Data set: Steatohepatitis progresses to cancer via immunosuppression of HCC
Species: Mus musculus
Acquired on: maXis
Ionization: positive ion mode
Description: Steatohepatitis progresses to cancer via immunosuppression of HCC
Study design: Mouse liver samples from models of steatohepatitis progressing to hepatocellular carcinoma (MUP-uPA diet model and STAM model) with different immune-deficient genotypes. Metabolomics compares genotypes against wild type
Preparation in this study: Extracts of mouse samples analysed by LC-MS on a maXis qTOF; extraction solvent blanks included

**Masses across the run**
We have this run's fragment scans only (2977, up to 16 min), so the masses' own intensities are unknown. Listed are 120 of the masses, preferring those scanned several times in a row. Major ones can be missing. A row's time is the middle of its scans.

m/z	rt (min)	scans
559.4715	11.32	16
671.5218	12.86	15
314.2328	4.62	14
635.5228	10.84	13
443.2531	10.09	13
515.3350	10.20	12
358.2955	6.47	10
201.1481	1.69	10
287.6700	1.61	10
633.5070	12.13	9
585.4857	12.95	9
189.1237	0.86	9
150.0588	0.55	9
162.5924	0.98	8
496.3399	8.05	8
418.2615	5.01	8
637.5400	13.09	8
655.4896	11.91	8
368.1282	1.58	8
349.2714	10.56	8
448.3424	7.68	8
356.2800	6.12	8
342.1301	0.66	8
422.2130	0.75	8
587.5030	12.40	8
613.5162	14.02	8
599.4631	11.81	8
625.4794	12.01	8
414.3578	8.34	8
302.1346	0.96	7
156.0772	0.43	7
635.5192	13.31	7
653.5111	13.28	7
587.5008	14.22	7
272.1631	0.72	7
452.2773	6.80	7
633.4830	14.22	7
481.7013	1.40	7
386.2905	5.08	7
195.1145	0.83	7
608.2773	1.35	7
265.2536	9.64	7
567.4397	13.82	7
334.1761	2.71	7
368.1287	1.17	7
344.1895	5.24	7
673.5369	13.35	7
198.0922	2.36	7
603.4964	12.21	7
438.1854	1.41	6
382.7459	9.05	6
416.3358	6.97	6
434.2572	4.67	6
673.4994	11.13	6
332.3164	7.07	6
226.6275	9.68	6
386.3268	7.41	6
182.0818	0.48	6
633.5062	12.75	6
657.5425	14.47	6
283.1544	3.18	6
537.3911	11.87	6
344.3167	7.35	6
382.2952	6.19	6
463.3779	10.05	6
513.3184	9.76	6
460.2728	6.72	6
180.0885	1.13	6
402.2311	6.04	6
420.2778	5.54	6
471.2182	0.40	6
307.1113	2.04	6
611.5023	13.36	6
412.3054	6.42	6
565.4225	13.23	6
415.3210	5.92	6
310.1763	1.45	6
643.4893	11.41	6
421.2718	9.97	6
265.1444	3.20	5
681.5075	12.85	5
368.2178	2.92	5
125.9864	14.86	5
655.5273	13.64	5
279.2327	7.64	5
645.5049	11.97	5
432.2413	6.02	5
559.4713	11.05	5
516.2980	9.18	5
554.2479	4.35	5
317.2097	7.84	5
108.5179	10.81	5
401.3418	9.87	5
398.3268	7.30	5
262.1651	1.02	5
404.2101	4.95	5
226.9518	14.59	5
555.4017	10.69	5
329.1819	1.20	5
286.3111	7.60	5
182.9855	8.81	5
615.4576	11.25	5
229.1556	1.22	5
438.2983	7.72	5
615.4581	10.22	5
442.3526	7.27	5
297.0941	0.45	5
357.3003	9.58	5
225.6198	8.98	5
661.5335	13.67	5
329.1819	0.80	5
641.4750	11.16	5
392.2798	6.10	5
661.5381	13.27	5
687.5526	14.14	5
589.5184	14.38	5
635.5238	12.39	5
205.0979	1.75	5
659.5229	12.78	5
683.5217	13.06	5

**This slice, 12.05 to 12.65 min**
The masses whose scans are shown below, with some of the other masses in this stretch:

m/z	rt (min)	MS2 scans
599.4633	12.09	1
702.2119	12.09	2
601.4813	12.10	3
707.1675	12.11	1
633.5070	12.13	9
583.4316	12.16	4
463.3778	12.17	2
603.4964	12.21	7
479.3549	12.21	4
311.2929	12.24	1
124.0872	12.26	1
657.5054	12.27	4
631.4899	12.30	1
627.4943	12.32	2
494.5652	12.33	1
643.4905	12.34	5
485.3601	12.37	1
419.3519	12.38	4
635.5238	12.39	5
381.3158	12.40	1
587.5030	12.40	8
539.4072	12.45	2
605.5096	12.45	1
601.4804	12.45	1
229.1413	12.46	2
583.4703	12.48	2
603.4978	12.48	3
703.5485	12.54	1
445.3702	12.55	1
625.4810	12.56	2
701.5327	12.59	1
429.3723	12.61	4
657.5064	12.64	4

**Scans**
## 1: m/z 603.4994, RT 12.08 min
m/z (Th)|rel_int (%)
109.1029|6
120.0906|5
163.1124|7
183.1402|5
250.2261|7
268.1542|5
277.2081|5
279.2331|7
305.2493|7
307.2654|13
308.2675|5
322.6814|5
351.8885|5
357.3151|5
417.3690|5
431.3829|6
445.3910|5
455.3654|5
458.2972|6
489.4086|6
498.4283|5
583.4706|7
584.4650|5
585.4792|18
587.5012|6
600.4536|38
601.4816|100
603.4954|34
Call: Best ion formula, uncertain: C38H67O5+.

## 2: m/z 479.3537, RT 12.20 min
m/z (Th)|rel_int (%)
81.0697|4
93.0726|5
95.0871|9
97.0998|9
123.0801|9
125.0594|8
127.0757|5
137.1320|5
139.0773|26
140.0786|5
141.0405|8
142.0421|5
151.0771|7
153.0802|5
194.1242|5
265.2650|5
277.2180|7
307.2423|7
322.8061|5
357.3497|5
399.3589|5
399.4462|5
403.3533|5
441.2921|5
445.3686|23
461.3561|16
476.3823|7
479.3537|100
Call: Neutral losses: H2S to 445.3686. Low-mass fragments fit 137.1320 C10H17+, 81.0697 C6H9+. No confident formula. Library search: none.

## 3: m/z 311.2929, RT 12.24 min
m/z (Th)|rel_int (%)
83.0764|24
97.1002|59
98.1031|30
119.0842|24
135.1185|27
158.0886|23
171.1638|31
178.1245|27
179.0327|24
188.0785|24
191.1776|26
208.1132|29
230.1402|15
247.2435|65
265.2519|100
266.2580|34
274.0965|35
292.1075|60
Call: Tentatively the lipid FA 18:1 ethyl ester (C20H38O2, [M+H]+).

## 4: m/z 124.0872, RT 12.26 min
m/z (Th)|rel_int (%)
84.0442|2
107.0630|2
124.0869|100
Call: Best ion formula, uncertain: C6H10N3+. This scan alone may not settle the call.

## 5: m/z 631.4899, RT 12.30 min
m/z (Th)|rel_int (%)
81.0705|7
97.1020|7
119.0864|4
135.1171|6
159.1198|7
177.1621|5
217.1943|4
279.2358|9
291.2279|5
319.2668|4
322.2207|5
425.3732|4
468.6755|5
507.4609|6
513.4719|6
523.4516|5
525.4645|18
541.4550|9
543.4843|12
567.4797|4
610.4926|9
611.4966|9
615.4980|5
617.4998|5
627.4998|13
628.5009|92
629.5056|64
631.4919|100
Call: Low-mass fragments fit 135.1171 C10H15+, 97.1020 C7H13+, 81.0705 C6H9+. No confident formula. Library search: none.

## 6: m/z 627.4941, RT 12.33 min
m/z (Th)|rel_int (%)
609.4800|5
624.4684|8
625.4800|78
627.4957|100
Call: Candidate ion formulas, none certain: C35H67N2O7+, score 0.86. The first would be C35H66N2O7 as [M+H]+. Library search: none.

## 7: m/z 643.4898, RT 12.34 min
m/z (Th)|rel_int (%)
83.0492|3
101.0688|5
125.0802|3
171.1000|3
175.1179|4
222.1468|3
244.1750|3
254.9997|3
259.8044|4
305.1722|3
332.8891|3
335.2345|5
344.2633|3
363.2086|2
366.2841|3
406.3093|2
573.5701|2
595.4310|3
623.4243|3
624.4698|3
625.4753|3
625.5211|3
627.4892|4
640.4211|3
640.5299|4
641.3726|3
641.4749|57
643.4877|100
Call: Best ion formula, uncertain: C38H68NaO6+. This scan alone may not settle the call.

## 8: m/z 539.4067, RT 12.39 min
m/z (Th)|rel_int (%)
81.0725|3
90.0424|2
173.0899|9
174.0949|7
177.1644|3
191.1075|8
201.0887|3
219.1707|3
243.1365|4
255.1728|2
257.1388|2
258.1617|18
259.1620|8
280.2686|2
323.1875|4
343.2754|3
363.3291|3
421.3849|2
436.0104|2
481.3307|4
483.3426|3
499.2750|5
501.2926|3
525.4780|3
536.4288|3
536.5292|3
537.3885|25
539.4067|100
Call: Neutral losses: C4H8 to 483.3426. No confident formula. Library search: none.

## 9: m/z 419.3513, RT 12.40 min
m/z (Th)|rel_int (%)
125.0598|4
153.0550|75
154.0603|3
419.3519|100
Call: Ion C27H47O3+, likely [M+H]+ of C27H46O3; structure open.
Chance of each structure for C27H46O3 [M+H]+:
- CCCCCCCCCCCCCCCCCCCCC1=CC(=O)C=C(OC)C1=O (in silico), p=0.08
- COc1c(O)cc(O)cc1CCC(C)CCCC(C)CCCC(C)CCC=C(C)C, p=0.04
- other, p=0.88
Peak formulas, by exact mass:
- 419.3519 precursor
- 153.0550 C8H9O3+
- 125.0598 C7H9O2+

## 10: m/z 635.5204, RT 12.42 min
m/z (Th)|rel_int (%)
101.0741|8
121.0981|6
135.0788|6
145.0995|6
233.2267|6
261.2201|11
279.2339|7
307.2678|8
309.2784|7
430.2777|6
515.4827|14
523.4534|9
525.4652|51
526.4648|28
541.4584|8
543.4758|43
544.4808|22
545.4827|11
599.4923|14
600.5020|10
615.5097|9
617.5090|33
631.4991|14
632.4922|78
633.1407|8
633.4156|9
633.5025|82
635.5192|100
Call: Neutral losses: H2O to 617.5090. No confident formula. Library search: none.

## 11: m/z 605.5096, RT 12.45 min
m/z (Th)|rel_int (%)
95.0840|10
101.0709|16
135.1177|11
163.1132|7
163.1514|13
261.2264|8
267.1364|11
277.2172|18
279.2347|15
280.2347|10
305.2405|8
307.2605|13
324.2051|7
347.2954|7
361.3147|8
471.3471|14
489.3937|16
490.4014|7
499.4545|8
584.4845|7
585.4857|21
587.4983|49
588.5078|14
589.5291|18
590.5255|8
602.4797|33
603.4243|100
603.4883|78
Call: Best ion formula, uncertain: C38H69O5+. This scan alone may not settle the call. Much of the strong signal is not assigned to this ion.

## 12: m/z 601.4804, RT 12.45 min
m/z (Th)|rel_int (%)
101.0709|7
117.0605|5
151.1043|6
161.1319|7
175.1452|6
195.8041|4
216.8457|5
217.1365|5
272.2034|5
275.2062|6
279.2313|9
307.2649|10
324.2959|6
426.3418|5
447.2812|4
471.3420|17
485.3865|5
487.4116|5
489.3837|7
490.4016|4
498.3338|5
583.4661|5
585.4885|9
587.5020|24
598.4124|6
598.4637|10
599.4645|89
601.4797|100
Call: Best ion formula, uncertain: C38H65O5+. This scan alone may not settle the call.

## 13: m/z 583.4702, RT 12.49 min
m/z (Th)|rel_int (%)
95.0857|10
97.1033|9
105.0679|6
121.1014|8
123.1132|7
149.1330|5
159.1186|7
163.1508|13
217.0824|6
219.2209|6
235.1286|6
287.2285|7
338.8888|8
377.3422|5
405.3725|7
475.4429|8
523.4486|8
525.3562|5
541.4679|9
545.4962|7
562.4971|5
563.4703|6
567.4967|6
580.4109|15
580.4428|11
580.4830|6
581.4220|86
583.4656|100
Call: Best ion formula, uncertain: C36H64NaO4+. Another ion of the same compound would help confirm this.

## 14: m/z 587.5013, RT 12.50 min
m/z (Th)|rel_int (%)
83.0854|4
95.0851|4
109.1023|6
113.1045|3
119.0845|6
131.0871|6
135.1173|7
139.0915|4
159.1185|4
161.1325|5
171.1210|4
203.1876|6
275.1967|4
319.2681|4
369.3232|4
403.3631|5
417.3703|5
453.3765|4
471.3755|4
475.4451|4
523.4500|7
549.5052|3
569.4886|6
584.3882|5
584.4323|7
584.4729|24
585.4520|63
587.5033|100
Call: Best ion formula, uncertain: C38H67O4+. This scan alone may not settle the call.

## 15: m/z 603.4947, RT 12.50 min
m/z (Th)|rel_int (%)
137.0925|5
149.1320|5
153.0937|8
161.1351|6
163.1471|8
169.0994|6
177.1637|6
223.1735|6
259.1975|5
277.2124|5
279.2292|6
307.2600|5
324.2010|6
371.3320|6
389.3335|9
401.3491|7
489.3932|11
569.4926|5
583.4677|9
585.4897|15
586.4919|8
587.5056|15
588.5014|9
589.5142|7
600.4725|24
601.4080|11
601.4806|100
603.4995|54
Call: Composition C38H67O5+; not identified further. This scan alone may not settle the call.

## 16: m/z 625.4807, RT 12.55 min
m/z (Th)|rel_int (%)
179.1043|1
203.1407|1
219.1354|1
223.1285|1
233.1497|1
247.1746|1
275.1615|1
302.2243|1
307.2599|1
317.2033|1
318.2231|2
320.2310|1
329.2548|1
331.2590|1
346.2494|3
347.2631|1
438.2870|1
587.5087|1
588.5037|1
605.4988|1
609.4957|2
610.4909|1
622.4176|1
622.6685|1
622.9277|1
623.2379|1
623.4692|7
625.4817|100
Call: Best ion formula, uncertain: C40H65O5+. This scan alone may not settle the call.

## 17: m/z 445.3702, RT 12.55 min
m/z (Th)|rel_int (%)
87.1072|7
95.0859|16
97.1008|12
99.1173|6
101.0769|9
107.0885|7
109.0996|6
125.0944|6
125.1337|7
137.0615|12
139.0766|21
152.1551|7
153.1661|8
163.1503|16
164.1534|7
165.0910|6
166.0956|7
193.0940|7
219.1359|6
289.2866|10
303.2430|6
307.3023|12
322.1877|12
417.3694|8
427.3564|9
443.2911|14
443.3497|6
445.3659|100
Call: Best ion formula, uncertain: C29H49O3+. This scan alone may not settle the call.

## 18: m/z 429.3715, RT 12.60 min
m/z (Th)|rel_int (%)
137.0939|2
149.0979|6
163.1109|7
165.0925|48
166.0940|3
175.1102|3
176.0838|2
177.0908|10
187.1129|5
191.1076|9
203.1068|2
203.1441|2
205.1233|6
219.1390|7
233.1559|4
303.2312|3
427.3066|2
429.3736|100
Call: Best ion formula, uncertain: C29H49O2+.

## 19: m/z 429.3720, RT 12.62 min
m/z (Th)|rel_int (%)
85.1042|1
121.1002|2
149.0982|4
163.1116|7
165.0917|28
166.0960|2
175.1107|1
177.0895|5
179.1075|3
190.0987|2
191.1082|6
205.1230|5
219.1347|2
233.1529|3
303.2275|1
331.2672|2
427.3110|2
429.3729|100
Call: Composition C29H49O2+; not identified further. This scan alone may not settle the call.
Peak formulas, by exact mass:
- 429.3729 precursor
- 233.1529 C15H21O2+
- 205.1230 C13H17O2+
- 179.1075 C11H15O2+
- 165.0917 C10H13O2+
- 163.1116 C11H15O+
- 121.1002 C9H13+

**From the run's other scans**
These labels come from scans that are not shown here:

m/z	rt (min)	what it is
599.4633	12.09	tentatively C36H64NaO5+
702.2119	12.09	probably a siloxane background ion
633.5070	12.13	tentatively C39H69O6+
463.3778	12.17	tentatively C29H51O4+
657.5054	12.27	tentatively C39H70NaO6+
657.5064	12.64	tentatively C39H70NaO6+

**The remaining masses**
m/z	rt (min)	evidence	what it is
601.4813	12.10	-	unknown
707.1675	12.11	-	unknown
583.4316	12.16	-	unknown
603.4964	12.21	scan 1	tentatively C38H67O5+
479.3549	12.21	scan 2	unknown
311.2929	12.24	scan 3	tentatively FA 18:1 ethyl ester, C20H38O2 [M+H]+
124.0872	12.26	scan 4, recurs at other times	tentatively C6H10N3+ (perhaps background, or a peak's tail)
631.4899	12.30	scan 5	unknown
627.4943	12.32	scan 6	unknown
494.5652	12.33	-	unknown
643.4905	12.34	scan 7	tentatively C38H68NaO6+
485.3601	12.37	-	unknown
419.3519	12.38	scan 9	probably C27H46O3 [M+H]+
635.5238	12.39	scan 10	unknown
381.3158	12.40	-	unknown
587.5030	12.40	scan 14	tentatively C38H67O4+
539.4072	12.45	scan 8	unknown
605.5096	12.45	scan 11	tentatively C38H69O5+ (the spectrum may be mixed)
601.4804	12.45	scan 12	tentatively C38H65O5+
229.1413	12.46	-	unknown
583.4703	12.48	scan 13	tentatively C36H64NaO4+
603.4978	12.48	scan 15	probably C38H67O5+
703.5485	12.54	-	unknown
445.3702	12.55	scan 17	tentatively C29H49O3+
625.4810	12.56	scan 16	tentatively C40H65O5+
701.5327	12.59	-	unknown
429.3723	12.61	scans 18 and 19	tentatively C29H49O2+